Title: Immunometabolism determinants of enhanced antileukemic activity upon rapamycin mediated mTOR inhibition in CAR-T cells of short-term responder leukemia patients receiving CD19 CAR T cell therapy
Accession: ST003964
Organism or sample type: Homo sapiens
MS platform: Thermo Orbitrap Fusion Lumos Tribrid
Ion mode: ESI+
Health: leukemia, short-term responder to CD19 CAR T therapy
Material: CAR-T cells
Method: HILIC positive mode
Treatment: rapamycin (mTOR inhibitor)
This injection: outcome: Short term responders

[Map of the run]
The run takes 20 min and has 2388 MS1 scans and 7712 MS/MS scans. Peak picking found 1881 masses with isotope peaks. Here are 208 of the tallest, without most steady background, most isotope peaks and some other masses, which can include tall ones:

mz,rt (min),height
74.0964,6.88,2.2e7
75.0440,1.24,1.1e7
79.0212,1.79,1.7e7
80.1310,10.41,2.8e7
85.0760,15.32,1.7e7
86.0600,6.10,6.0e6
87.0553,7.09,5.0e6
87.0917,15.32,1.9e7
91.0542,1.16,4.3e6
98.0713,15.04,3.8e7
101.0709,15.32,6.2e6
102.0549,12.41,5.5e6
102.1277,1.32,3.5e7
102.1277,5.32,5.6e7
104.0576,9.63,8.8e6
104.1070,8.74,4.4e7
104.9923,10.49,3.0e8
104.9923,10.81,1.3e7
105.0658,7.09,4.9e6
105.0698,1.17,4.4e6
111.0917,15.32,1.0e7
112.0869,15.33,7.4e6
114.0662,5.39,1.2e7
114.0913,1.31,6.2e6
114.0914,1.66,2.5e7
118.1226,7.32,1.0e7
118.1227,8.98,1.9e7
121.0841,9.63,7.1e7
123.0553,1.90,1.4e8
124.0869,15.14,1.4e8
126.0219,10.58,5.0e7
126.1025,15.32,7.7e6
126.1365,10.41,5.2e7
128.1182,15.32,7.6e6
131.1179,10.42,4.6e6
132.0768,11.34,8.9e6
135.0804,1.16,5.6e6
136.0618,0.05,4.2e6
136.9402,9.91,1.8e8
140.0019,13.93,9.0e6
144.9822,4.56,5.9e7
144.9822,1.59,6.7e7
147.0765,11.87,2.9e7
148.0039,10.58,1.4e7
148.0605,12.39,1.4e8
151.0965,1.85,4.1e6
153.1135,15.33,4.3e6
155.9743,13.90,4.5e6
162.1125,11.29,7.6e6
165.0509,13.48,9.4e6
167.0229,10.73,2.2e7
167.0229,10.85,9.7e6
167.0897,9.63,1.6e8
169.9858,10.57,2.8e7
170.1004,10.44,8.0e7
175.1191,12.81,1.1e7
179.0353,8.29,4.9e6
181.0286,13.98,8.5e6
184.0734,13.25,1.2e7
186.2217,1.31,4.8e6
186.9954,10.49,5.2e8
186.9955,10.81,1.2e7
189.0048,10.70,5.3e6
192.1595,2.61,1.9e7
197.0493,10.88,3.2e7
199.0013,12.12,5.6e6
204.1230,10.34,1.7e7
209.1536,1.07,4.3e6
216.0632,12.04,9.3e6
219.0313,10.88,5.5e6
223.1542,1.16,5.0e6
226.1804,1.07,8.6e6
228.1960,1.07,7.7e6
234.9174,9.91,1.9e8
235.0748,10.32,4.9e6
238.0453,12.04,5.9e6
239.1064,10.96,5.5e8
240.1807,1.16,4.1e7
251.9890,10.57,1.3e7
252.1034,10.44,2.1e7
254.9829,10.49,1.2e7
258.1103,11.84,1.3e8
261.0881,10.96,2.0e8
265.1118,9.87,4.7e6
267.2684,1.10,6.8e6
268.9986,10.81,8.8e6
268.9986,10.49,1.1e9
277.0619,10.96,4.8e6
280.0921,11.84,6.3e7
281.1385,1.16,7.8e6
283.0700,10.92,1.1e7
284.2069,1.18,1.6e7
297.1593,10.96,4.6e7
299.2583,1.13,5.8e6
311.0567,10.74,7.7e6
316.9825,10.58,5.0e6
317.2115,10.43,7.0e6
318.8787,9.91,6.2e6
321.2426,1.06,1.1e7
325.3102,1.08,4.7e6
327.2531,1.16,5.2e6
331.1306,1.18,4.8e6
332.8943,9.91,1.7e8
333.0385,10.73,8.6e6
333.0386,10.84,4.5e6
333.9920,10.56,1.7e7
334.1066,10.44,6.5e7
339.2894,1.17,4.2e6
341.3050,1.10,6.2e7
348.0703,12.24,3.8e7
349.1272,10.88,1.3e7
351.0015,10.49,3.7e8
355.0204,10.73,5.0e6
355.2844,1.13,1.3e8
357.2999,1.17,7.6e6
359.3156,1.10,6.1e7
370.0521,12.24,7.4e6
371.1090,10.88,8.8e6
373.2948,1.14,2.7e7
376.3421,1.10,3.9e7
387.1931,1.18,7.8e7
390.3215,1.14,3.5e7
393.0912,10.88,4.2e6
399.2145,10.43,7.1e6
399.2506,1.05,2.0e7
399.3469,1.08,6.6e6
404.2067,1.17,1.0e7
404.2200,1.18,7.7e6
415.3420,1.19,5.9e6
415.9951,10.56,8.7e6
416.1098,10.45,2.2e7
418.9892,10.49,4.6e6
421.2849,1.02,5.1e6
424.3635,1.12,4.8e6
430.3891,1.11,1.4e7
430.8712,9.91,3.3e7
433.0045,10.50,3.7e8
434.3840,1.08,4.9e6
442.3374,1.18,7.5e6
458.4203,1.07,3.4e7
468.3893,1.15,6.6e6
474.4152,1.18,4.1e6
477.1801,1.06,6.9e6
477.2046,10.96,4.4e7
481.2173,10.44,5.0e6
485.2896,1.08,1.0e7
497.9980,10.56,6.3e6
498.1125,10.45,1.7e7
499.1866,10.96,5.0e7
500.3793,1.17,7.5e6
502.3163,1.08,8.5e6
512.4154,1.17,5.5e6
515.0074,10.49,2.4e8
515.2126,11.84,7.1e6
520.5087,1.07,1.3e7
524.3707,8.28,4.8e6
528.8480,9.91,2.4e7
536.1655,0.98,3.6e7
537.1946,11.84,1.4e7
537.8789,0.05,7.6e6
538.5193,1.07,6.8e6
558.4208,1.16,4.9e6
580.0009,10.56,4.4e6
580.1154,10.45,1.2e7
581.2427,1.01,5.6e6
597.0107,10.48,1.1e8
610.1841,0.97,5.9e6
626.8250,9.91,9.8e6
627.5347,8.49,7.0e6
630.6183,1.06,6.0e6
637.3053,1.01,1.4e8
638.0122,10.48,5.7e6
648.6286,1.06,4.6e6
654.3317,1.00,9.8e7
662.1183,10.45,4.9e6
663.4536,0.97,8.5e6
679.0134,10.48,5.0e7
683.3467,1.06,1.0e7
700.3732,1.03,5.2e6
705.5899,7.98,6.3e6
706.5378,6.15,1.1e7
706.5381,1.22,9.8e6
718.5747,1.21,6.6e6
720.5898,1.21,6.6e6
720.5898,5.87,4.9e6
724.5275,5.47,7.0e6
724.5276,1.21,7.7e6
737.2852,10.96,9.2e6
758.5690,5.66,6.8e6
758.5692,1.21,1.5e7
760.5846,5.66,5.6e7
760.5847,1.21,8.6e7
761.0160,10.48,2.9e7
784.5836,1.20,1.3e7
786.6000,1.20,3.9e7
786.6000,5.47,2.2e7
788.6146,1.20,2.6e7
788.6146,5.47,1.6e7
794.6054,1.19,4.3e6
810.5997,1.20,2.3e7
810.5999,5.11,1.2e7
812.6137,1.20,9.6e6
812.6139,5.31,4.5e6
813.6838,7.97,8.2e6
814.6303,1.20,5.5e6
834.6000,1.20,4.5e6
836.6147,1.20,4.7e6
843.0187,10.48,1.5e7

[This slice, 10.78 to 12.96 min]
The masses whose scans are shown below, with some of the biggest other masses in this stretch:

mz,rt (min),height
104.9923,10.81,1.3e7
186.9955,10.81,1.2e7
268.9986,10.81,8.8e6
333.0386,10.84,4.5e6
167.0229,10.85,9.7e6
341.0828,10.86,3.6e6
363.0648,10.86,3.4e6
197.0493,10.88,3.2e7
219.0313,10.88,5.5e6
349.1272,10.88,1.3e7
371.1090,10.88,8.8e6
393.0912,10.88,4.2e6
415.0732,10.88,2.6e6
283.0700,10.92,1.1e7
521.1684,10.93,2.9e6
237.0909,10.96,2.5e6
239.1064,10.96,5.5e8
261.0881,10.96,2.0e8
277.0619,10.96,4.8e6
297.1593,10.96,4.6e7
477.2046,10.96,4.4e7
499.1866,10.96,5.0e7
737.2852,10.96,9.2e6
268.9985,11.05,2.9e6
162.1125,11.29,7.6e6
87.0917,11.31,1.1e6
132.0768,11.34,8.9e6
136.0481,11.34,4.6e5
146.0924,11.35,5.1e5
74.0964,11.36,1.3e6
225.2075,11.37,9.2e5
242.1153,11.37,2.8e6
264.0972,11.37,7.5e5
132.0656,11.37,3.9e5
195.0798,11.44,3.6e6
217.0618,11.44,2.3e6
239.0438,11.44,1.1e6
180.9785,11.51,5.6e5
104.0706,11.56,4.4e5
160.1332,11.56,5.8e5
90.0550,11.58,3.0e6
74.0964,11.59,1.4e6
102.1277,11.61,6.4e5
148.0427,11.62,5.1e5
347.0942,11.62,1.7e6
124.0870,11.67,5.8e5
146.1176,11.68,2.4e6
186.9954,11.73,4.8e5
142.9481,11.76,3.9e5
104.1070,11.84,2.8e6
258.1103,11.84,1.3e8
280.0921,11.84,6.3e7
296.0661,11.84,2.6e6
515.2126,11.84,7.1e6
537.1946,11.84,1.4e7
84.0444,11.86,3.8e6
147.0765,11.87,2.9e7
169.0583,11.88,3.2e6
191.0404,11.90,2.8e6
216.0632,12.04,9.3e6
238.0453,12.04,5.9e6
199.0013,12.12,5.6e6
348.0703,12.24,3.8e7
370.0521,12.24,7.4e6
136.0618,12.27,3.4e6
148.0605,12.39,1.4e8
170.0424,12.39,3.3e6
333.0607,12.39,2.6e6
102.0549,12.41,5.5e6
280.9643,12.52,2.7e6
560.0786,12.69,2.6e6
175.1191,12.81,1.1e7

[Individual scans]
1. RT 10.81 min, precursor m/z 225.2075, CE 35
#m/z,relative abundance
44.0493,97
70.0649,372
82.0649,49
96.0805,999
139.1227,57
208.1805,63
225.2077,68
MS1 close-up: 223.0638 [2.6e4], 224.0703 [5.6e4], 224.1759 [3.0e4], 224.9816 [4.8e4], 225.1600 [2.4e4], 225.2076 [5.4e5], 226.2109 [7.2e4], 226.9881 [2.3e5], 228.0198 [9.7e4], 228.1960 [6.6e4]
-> Ion C12H25N4+, likely [M+H]+ of C12H24N4; structure open. Confidence 0.91.
Fragment ions:
  225.2077 C12H25N4+ (precursor)
  208.1805 C12H22N3+ loss of NH3
  139.1227 C8H15N2+ loss of C4H10N2
  96.0805 C6H10N+
  82.0649 C5H8N+
  70.0649 C4H8N+
  44.0493 C2H6N+
Candidates for C12H24N4 [M+H]+, with the chance of each:
  CC1CC2NC(C)NC3NC(C)CC(N1)C23, p=19%
  5,12-dimethyl-1,4,8,11-tetrazacyclotetradeca-4,11-diene, CC1=NCCNCCC(C)=NCCNCC1, p=8%
  CC1CC2NC(C)CC3NC(C)CC(N1)N32, p=7%
  none of these, p=66%

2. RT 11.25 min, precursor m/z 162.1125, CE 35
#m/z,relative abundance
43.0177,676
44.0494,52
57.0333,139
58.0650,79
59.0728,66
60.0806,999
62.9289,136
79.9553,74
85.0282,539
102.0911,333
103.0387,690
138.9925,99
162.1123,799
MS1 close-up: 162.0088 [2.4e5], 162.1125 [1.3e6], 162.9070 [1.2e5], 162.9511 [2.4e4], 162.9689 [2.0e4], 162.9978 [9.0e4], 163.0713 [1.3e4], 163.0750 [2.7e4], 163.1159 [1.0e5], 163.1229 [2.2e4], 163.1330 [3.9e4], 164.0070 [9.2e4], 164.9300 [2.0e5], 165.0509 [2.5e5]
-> Ion formula C7H16NO3+; adduct and structure open. Confidence 1.00. Class: Organonitrogen compounds.
Fragment ions:
  162.1123 C7H16NO3+ (precursor)
  103.0387 C4H7O3+ loss of C3H9N
  102.0911 C5H12NO+ loss of C2H4O2
  85.0282 C4H5O2+
  60.0806 C3H10N+
  58.0650 C3H8N+
  57.0333 C3H5O+
  44.0494 C2H6N+
  43.0177 C2H3O+

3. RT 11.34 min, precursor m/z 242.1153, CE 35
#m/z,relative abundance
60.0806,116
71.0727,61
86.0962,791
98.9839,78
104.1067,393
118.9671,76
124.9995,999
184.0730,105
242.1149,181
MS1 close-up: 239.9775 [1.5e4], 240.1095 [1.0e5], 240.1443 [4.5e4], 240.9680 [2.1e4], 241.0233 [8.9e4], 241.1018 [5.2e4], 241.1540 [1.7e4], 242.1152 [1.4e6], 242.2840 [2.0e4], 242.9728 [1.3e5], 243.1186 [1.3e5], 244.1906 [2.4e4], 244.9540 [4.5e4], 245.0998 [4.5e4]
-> Ion formula C8H21NO5P+; adduct and structure open. Confidence 0.95.
Fragment ions:
  242.1149 C8H21NO5P+ (precursor)
  184.0730 C5H15NO4P+ loss of C3H6O
  124.9995 C2H6O4P+
  104.1067 C5H14NO+
  98.9839 H4O4P+
  86.0962 C5H12N+
  60.0806 C3H10N+
Candidates, with the chance of each:
  C[N+](C)(C)CCOP(=O)(O)OCCCO as [M+H]+, p=17%
  CC(O)COP(=O)([O-])OCC[N+](C)(C)C as [M+H]+ (in silico), p=10%
  CC(CO)OP(=O)([O-])OCC[N+](C)(C)C as [M+H]+ (in silico), p=5%
  none of these, p=68%

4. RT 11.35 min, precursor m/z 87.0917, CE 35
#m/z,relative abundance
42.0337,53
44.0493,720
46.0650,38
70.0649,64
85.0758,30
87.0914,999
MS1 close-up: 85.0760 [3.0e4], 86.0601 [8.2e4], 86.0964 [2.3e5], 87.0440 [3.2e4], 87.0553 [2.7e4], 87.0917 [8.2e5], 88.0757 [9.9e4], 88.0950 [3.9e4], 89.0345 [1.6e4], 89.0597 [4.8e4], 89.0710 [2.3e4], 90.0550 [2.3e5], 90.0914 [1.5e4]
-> Ion formula C4H11N2+; adduct and structure open. Confidence 1.00. Class: Diazinanes. May be an in-source fragment.
Fragment ions:
  87.0914 C4H11N2+ (precursor)
  70.0649 C4H8N+ loss of NH3
  46.0650 C2H8N+ loss of C2H3N
  44.0493 C2H6N+ loss of C2H5N
  42.0337 C2H4N+ loss of C2H7N

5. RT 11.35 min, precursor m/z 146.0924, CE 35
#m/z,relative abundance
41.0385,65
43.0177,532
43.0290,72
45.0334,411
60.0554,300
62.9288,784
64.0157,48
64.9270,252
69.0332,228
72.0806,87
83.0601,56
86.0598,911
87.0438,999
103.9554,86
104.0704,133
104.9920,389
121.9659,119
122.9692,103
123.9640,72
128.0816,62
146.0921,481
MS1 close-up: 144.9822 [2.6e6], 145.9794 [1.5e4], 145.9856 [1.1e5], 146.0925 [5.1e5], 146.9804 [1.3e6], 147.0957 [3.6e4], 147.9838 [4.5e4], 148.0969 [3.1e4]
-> Likely 4-guanidinobutanoic acid, NC(N)=NCCCC(=O)O or a close isomer (C5H11N3O2, [M+H]+). Confidence 0.70. Class: Carboxylic acids and derivatives.
Fragment ions:
  146.0921 C5H12N3O2+ (precursor)
  128.0816 C5H10N3O+ loss of H2O
  104.0704 C4H10NO2+ loss of CH2N2
  87.0438 C4H7O2+ loss of CH5N3
  86.0598 C4H8NO+ loss of CH4N2O
  83.0601 C4H7N2+ loss of CH5NO2
  72.0806 C4H10N+ loss of CH2N2O2
  69.0332 C4H5O+ loss of CH7N3O
  45.0334 C2H5O+
  43.0177 C2H3O+
  41.0385 C3H5+
Candidates for C5H11N3O2 [M+H]+, with the chance of each:
  4-guanidinobutanoic acid, NC(N)=NCCCC(=O)O, p=40%
  4-(hydrazinylmethylideneamino)butanoic acid, NN=CNCCCC(=O)O, p=6%
  none of these, p=54%

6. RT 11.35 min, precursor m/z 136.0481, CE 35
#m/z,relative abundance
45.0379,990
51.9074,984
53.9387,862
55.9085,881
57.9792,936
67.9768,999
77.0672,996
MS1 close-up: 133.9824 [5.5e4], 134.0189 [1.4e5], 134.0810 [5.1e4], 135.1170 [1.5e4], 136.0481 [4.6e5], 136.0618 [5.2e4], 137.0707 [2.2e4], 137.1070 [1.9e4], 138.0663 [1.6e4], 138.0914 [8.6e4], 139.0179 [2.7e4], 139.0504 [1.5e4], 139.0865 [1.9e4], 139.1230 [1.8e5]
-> Tentative composition C4H7N3NaO+. Another ion of the same compound would help confirm this. Much of the strong signal is not assigned to this ion.

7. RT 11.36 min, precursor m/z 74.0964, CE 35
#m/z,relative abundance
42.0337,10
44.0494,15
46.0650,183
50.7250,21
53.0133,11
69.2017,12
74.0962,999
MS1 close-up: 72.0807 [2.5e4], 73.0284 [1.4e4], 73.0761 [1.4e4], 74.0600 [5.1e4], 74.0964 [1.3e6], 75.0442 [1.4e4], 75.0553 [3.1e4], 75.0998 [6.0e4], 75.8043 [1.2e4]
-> Ion formula C4H12N+; adduct and structure open. Confidence 1.00. Class: Organonitrogen compounds. May be an in-source fragment.
Fragment ions:
  74.0962 C4H12N+ (precursor)
  46.0650 C2H8N+ loss of C2H4
  44.0494 C2H6N+ loss of C2H6

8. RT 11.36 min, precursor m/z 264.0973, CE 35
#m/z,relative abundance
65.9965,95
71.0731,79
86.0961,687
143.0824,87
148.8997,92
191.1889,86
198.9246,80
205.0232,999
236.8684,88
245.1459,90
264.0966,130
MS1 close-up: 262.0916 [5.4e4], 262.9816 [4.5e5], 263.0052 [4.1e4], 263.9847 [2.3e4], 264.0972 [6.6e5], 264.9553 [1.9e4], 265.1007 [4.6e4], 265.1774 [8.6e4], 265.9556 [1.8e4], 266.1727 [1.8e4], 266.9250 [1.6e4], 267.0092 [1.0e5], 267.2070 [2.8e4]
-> Tentative composition C8H20NNaO5P+. This scan alone may not settle the call. Confidence 0.73.
Fragment ions:
  264.0966 C8H20NNaO5P+ (precursor)
  205.0232 C5H11NaO5P+ loss of C3H9N
  86.0961 C5H12N+
  65.9965 C3NO+

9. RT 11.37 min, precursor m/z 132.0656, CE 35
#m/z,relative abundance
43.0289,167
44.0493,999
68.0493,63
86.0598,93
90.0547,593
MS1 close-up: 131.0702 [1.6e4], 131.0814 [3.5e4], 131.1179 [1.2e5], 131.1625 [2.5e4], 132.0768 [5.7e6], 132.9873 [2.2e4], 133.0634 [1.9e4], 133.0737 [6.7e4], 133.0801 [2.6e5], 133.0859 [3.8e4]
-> [M+H]+ of C5H9NO3; best candidate, uncertain: N-acetylalanine, CC(=O)NC(C)C(=O)O. Confidence 0.62. Class: Carboxylic acids and derivatives. The spectrum may be mixed.
Fragment ions:
  90.0547 C3H8NO2+ loss of C2H2O
  86.0598 C4H8NO+ loss of CH2O2
  68.0493 C4H6N+ loss of CH2O2 + H2O
  44.0493 C2H6N+ loss of C3H4O3
Candidates for C5H9NO3 [M+H]+, with the chance of each:
  N-acetylalanine, CC(=O)NC(C)C(=O)O, p=62%
  none of these, p=38%

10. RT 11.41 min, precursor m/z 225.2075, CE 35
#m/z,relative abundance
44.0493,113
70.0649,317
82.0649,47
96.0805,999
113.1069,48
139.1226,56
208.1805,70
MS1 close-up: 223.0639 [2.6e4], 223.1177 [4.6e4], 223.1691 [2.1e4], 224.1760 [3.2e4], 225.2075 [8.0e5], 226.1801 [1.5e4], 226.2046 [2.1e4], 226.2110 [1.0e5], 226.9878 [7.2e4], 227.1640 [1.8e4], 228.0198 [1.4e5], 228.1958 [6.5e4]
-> Ion C12H25N4+, likely [M+H]+ of C12H24N4; structure open. Confidence 0.91.
Fragment ions:
  208.1805 C12H22N3+ loss of NH3
  139.1226 C8H15N2+ loss of C4H10N2
  113.1069 C6H13N2+
  96.0805 C6H10N+
  82.0649 C5H8N+
  70.0649 C4H8N+
  44.0493 C2H6N+
Candidates for C12H24N4 [M+H]+, with the chance of each:
  CC1CC2NC(C)NC3NC(C)CC(N1)C23, p=19%
  5,12-dimethyl-1,4,8,11-tetrazacyclotetradeca-4,11-diene, CC1=NCCNCCC(C)=NCCNCC1, p=8%
  CC1CC2NC(C)CC3NC(C)CC(N1)N32, p=7%
  none of these, p=66%

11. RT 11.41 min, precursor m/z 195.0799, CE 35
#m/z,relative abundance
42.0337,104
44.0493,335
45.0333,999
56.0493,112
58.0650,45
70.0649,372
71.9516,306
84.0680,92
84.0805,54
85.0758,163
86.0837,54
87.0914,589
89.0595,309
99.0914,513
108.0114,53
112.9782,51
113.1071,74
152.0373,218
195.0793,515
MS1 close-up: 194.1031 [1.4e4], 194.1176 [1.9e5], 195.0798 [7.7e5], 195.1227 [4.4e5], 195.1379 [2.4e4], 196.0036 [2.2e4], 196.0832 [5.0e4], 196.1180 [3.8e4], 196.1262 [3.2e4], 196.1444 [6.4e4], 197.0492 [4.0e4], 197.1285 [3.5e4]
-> [M+H]+ of C6H14N2O3S, probably 2-piperazin-1-ylethanesulfonic acid, O=S(=O)(O)CCN1CCNCC1. Confidence 0.75. Class: Diazinanes.
Fragment ions:
  195.0793 C6H15N2O3S+ (precursor)
  152.0373 C4H10NO3S+ loss of C2H5N
  113.1071 C6H13N2+ (*CCN1CCNCC1)
  108.0114 C2H6NO2S+ loss of C4H9NO
  99.0914 C5H11N2+ (*CN1CCNCC1)
  89.0595 C4H9O2+
  87.0914 C4H11N2+ (*N1CCNCC1)
  85.0758 C4H9N2+ (*N1CCNCC1)
  84.0805 C5H10N+
  70.0649 C4H8N+
  58.0650 C3H8N+
  56.0493 C3H6N+
  45.0333 C2H5O+
  44.0493 C2H6N+
  42.0337 C2H4N+
Candidates for C6H14N2O3S [M+H]+, with the chance of each:
  2-piperazin-1-ylethanesulfonic acid, O=S(=O)(O)CCN1CCNCC1, p=75%
  none of these, p=25%

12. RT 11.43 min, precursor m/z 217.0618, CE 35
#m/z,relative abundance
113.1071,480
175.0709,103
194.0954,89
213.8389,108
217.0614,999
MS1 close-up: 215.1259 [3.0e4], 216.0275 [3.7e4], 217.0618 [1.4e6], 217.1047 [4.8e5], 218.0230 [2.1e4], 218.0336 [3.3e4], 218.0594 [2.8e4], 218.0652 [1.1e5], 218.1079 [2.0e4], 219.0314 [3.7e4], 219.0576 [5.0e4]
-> Appears at about the same time as scan 11, and the two masses fit one molecule, C6H14N2O3S, as [M+H]+ there and [M+Na]+ here. [M+Na]+ of C6H14N2O3S, probably 2-piperazin-1-ylethanesulfonic acid, O=S(=O)(O)CCN1CCNCC1. Confidence 0.72. Class: Diazinanes. Another ion of the same compound would help confirm this.
Fragment ions:
  217.0614 C6H14N2NaO3S+ (precursor)
  113.1071 C6H13N2+ (*CCN1CCNCC1)

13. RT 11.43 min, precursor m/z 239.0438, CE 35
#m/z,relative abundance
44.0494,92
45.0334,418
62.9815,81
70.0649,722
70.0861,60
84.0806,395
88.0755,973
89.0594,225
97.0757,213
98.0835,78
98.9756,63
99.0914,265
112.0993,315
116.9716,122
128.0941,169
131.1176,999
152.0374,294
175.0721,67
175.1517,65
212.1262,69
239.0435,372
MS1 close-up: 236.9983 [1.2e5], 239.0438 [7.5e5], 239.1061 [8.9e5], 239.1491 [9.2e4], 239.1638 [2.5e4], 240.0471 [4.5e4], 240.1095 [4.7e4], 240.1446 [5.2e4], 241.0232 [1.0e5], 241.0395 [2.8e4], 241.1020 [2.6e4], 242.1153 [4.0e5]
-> Elutes with scan 11, and together they fit one molecule, C6H14N2O3S, as [M+H]+ there and [M+2Na-H]+ here. From this scan alone: Fragments with one fitting formula: 99.0914 C5H11N2+, 97.0757 C5H9N2+, 89.0594 C4H9O2+, 88.0755 C4H10NO+, 84.0806 C5H10N+, 70.0649 C4H8N+, 45.0334 C2H5O+, 44.0494 C2H6N+. The spectrum may be mixed.

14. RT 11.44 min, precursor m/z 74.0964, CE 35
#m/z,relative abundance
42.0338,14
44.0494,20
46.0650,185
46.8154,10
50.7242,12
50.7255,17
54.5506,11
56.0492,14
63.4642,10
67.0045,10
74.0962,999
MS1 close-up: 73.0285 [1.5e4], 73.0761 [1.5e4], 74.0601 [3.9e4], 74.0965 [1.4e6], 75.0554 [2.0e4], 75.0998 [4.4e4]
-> Ion formula C4H12N+; adduct and structure open. Confidence 1.00. Class: Organonitrogen compounds. May be an in-source fragment.
Fragment ions:
  74.0962 C4H12N+ (precursor)
  46.0650 C2H8N+ loss of C2H4
  44.0494 C2H6N+ loss of C2H6

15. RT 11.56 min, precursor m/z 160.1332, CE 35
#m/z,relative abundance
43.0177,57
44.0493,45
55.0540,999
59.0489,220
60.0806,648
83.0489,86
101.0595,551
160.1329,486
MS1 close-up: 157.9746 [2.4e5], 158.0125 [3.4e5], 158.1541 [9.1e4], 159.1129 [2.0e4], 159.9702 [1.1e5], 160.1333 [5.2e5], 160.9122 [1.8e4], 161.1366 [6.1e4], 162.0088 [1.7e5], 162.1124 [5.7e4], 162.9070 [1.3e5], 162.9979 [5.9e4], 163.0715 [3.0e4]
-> Ion formula C8H18NO2+; adduct and structure open. Confidence 1.00.
Fragment ions:
  160.1329 C8H18NO2+ (precursor)
  101.0595 C5H9O2+ loss of C3H9N
  83.0489 C5H7O+
  60.0806 C3H10N+
  59.0489 C3H7O+
  55.0540 C4H7+
  44.0493 C2H6N+
  43.0177 C2H3O+

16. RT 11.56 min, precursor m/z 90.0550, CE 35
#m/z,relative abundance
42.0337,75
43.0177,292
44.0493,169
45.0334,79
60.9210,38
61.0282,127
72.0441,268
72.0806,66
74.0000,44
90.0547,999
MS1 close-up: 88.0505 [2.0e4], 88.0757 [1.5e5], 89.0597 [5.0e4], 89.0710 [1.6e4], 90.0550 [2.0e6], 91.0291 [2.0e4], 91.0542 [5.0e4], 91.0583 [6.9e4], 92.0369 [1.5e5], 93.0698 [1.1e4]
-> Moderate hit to beta-Alanine, C(N)CC(=O)O; C3H7NO2 as [M+H]+. The formula is firmer than the structure. Class: Organic acids and derivatives > Carboxylic acids and derivatives.
Fragment ions:
  90.0547 C3H8NO2+ (precursor)
  72.0441 C3H6NO+ loss of H2O
  61.0282 C2H5O2+ loss of CH3N
  45.0334 C2H5O+ loss of CH3NO
  44.0493 C2H6N+ loss of CH2O2
  43.0177 C2H3O+ loss of CH5NO

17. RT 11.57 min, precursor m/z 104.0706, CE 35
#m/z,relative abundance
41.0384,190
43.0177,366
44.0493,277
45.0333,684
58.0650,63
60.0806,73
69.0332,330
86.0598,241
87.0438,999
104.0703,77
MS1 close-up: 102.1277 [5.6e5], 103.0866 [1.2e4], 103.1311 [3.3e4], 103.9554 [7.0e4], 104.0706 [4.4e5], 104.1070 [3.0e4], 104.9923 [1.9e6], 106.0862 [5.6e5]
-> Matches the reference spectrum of gamma-Aminobutyric acid. Formula C4H9NO2, ion [M+H]+, structure NCCCC(=O)O. (Carboxylic acids and derivatives).
Fragment ions:
  104.0703 C4H10NO2+ (precursor)
  87.0438 C4H7O2+ loss of NH3
  86.0598 C4H8NO+ loss of H2O
  69.0332 C4H5O+ loss of H2O + NH3
  58.0650 C3H8N+ loss of CH2O2
  45.0333 C2H5O+ loss of C2H5NO
  43.0177 C2H3O+ loss of C2H7NO
  41.0384 C3H5+ loss of CH5NO2

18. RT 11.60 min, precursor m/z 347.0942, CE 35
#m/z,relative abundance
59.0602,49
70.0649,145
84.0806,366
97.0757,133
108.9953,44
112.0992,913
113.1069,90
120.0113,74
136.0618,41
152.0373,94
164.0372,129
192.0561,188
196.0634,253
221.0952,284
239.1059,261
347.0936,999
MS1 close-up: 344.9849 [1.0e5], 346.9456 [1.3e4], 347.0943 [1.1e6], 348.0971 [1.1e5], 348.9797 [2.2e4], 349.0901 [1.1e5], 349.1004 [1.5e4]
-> Ion C10H23N2O7S2+, likely [M+H]+ of C10H22N2O7S2; structure open. Confidence 0.97. Class: Diazinanes.
Fragment ions:
  347.0936 C10H23N2O7S2+ (precursor)
  239.1059 C8H19N2O4S+
  221.0952 C8H17N2O3S+
  196.0634 C6H14NO4S+
  164.0372 C5H10NO3S+
  152.0373 C4H10NO3S+
  120.0113 C3H6NO2S+
  113.1069 C6H13N2+
  108.9953 C2H5O3S+
  97.0757 C5H9N2+
  84.0806 C5H10N+
  70.0649 C4H8N+
  59.0602 C2H7N2+
Candidates for C10H22N2O7S2 [M+H]+, with the chance of each:
  O=S(=O)(O)CCOCCN1CCN(CCS(=O)(=O)O)CC1 (in silico), p=21%
  O=S(=O)(O)CCOS(=O)(=O)CCN1CCN(CCO)CC1, p=5%
  none of these, p=74%

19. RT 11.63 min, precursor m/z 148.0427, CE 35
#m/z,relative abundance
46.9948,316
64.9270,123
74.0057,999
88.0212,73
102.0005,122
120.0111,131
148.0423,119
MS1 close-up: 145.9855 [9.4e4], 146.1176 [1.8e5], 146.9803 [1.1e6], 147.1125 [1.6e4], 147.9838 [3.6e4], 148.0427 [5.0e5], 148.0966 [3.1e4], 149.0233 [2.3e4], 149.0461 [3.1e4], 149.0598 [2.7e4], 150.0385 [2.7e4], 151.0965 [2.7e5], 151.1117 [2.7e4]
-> Ion formula C5H10NO2S+; adduct and structure open. Confidence 0.99. Class: Carboxylic acids and derivatives.
Fragment ions:
  148.0423 C5H10NO2S+ (precursor)
  120.0111 C3H6NO2S+ loss of C2H4
  102.0005 C3H4NOS+ loss of C2H6O
  88.0212 C3H6NS+ loss of C2H4O2
  74.0057 C2H4NS+ loss of C3H6O2
  46.9948 CH3S+

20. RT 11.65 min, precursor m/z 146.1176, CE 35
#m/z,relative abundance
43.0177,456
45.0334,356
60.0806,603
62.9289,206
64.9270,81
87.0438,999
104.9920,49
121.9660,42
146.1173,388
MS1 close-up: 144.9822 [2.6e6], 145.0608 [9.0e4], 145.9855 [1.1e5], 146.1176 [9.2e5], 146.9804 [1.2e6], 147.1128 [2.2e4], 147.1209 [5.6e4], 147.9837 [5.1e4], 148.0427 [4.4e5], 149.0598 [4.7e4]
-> Ion C7H16NO2+, likely [M]+ of C7H16NO2; structure open. Confidence 0.99.
Fragment ions:
  146.1173 C7H16NO2+ (precursor)
  87.0438 C4H7O2+ loss of C3H9N
  60.0806 C3H10N+ loss of C4H6O2
  45.0334 C2H5O+
  43.0177 C2H3O+
Candidates for C7H16NO2 [M]+, with the chance of each:
  Acetylcholine, CC(=O)OCC[N+](C)(C)C, p=30%
  1-acetyloxyethyl(trimethyl)azanium, CC(=O)OC(C)[N+](C)(C)C, p=12%
  Deoxycarnitine, C[N+](C)(C)CCCC(=O)O, p=10%
  2-formyloxypropyl(trimethyl)azanium, CC(C[N+](C)(C)C)OC=O, p=6%
  none of these, p=42%

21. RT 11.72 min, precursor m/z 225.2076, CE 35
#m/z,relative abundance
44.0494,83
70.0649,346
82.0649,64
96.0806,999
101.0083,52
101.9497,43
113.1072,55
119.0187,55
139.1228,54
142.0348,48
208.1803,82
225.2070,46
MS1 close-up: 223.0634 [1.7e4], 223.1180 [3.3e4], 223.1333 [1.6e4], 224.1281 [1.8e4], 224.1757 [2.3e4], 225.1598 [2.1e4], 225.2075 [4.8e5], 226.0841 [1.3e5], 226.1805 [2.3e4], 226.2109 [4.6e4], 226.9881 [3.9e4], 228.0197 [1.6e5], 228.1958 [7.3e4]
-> Ion C12H25N4+, likely [M+H]+ of C12H24N4; structure open. Confidence 0.89.
Fragment ions:
  225.2070 C12H25N4+ (precursor)
  208.1803 C12H22N3+ loss of NH3
  139.1228 C8H15N2+ loss of C4H10N2
  113.1072 C6H13N2+
  96.0806 C6H10N+
  82.0649 C5H8N+
  70.0649 C4H8N+
  44.0494 C2H6N+
Candidates for C12H24N4 [M+H]+, with the chance of each:
  CC1CC2NC(C)NC3NC(C)CC(N1)C23, p=18%
  5,12-dimethyl-1,4,8,11-tetrazacyclotetradeca-4,11-diene, CC1=NCCNCCC(C)=NCCNCC1, p=8%
  CC1CC2NC(C)CC3NC(C)CC(N1)N32, p=7%
  none of these, p=67%

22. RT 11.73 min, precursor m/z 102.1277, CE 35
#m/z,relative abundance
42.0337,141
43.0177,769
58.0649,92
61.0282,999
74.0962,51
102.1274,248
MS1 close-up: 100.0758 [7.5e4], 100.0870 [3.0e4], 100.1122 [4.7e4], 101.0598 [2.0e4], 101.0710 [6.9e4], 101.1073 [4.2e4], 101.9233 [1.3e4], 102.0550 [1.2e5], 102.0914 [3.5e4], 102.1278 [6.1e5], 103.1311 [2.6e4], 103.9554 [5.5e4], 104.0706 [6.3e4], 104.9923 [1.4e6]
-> Ion formula C6H16N+; adduct and structure open. Much of the strong signal is not assigned to this ion.

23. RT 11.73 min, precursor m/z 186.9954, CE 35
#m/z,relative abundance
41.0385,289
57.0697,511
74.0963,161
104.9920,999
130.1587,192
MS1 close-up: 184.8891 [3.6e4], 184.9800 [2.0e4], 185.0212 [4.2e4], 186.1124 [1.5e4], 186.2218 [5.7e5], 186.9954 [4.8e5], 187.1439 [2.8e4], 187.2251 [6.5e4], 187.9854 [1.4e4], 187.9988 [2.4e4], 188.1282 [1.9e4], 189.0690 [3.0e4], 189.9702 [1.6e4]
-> Not annotated.

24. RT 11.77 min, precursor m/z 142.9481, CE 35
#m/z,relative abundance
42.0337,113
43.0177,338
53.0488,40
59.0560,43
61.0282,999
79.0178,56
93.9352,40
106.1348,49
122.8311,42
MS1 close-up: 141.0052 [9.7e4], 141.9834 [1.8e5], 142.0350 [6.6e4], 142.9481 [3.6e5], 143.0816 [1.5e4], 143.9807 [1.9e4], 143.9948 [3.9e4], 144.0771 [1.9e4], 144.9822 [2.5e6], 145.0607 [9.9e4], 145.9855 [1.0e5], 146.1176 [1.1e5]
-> Unassigned.

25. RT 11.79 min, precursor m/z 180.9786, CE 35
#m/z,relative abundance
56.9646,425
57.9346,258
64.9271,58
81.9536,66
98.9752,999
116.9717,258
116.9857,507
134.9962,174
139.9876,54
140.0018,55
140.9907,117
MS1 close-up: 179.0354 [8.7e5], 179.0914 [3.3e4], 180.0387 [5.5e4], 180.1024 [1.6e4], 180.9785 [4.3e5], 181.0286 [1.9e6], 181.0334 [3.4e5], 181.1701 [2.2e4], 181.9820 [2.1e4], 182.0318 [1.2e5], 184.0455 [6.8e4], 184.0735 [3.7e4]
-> Reads as inorganic or metal-containing ion. Confidence 0.80. The spectrum may be mixed.

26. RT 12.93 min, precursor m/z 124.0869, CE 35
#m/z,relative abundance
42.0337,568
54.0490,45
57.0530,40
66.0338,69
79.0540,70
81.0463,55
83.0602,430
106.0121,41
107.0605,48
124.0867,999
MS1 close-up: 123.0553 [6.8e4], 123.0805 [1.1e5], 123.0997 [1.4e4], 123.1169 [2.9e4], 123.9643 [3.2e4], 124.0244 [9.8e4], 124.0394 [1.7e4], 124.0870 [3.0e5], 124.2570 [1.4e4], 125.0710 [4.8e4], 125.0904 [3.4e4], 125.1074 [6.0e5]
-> Ion formula C6H10N3+; adduct and structure open. Confidence 1.00.
Fragment ions:
  124.0867 C6H10N3+ (precursor)
  107.0605 C6H7N2+ loss of NH3
  83.0602 C4H7N2+ loss of C2H3N
  66.0338 C4H4N+ loss of C2H6N2
  42.0337 C2H4N+ loss of C4H6N2

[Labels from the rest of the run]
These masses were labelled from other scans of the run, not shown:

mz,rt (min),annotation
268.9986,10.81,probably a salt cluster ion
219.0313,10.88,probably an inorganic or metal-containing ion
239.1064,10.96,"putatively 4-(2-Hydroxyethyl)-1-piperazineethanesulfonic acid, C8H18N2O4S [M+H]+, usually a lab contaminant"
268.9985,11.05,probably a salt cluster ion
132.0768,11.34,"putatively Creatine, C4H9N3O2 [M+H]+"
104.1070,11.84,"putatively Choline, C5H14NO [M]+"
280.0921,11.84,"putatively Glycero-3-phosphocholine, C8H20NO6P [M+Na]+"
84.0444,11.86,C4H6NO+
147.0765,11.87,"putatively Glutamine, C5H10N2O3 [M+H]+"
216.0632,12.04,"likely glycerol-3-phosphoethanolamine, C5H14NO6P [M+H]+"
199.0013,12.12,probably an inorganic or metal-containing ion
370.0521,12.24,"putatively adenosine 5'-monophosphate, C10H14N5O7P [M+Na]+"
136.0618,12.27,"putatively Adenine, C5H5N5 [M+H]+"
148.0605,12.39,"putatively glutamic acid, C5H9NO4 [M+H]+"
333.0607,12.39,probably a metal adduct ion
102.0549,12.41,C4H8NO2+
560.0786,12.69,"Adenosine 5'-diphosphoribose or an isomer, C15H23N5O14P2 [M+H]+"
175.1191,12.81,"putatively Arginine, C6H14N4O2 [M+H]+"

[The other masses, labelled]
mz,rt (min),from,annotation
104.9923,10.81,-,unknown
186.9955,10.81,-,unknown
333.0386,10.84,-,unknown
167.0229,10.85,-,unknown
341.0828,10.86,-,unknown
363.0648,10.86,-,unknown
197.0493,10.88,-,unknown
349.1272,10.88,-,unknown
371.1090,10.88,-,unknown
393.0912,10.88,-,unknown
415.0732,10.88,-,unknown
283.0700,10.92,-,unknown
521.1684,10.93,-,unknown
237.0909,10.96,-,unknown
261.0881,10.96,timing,"probably [M+Na]+ of the molecule that gives 239.1064 (C8H18N2O4S), usually a lab contaminant"
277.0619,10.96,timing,"probably [M+K]+ of the molecule that gives 239.1064 (C8H18N2O4S), usually a lab contaminant"
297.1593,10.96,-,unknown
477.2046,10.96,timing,"probably [2M+H]+ of the molecule that gives 239.1064 (C8H18N2O4S), usually a lab contaminant"
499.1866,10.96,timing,"probably [2M+Na]+ of the molecule that gives 239.1064 (C8H18N2O4S), usually a lab contaminant"
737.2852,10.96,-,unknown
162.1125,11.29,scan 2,C7H16NO3+
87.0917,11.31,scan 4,C4H11N2+
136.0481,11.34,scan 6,tentatively C4H7N3NaO+ (the spectrum may be mixed)
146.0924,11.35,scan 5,"likely 4-guanidinobutanoic acid or an isomer, C5H11N3O2 [M+H]+"
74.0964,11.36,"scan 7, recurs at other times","C4H12N+ (perhaps background, or a peak's tail)"
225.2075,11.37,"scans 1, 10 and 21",probably C12H24N4 [M+H]+
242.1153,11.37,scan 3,C8H21NO5P+
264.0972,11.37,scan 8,tentatively C8H20NNaO5P+
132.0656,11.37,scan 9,"tentatively N-acetylalanine, C5H9NO3 [M+H]+ (the spectrum may be mixed)"
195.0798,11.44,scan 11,"likely 2-piperazin-1-ylethanesulfonic acid, C6H14N2O3S [M+H]+, usually a lab contaminant"
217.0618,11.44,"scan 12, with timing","probably [M+Na]+ of the molecule that gives 195.0798 (likely 2-piperazin-1-ylethanesulfonic acid), usually a lab contaminant"
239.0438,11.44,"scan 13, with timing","probably [M+2Na-H]+ of the molecule that gives 195.0798 (likely 2-piperazin-1-ylethanesulfonic acid), usually a lab contaminant"
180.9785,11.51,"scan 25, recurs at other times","probably an inorganic or metal-containing ion (perhaps background, or a peak's tail)"
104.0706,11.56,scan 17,"putatively gamma-Aminobutyric acid, C4H9NO2 [M+H]+"
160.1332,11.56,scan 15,C8H18NO2+
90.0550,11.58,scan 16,"tentatively beta-Alanine or an isomer, C3H7NO2 [M+H]+"
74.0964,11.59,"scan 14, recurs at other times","C4H12N+ (perhaps background, or a peak's tail)"
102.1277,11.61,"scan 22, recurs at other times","probably C6H16N+ (the spectrum may be mixed) (perhaps background, or a peak's tail)"
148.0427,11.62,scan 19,C5H10NO2S+
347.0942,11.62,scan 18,probably C10H22N2O7S2 [M+H]+
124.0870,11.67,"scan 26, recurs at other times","C6H10N3+ (perhaps background, or a peak's tail)"
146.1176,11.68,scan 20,probably C7H16NO2 [M]+
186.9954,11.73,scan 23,unknown
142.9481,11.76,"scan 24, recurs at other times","unknown (perhaps background, or a peak's tail)"
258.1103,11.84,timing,probably [M+H]+ of the molecule that gives 280.0921 (putatively Glycero-3-phosphocholine)
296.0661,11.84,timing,probably [M+K]+ of the molecule that gives 280.0921 (putatively Glycero-3-phosphocholine)
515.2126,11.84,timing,probably [2M+H]+ of the molecule that gives 280.0921 (putatively Glycero-3-phosphocholine)
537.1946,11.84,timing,probably [2M+Na]+ of the molecule that gives 280.0921 (putatively Glycero-3-phosphocholine)
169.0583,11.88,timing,probably [M+Na]+ of the molecule that gives 147.0765 (putatively Glutamine)
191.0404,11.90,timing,probably [M+2Na-H]+ of the molecule that gives 147.0765 (putatively Glutamine)
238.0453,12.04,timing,probably [M+Na]+ of the molecule that gives 216.0632 (likely glycerol-3-phosphoethanolamine)
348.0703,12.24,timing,probably [M+H]+ of the molecule that gives 370.0521 (putatively adenosine 5'-monophosphate)
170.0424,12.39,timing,probably [M+Na]+ of the molecule that gives 148.0605 (putatively glutamic acid)
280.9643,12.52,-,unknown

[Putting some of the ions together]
- At 10.96 min, 5 masses probably come from one molecule, putatively 4-(2-Hydroxyethyl)-1-piperazineethanesulfonic acid (C8H18N2O4S), usually a lab contaminant: 239.1064 [M+H]+, 261.0881 [M+Na]+, 277.0619 [M+K]+, 477.2046 [2M+H]+ and 499.1866 [2M+Na]+.
- At 11.44 min, 3 masses probably come from one molecule, likely 2-piperazin-1-ylethanesulfonic acid (C6H14N2O3S), usually a lab contaminant: 195.0798 [M+H]+, 217.0618 [M+Na]+ and 239.0438 [M+2Na-H]+.
- At 11.84 min, 5 masses probably come from one molecule, putatively Glycero-3-phosphocholine (C8H20NO6P): 280.0921 [M+Na]+, 258.1103 [M+H]+, 296.0661 [M+K]+, 515.2126 [2M+H]+ and 537.1946 [2M+Na]+.
- At 11.87 min, 3 masses probably come from one molecule, putatively Glutamine (C5H10N2O3): 147.0765 [M+H]+, 169.0583 [M+Na]+ and 191.0404 [M+2Na-H]+.
- At 12.04 min, 2 masses probably come from one molecule, likely glycerol-3-phosphoethanolamine (C5H14NO6P): 216.0632 [M+H]+ and 238.0453 [M+Na]+.
- At 12.24 min, 2 masses probably come from one molecule, putatively adenosine 5'-monophosphate (C10H14N5O7P): 370.0521 [M+Na]+ and 348.0703 [M+H]+.
- At 12.39 min, 2 masses probably come from one molecule, putatively glutamic acid (C5H9NO4): 148.0605 [M+H]+ and 170.0424 [M+Na]+.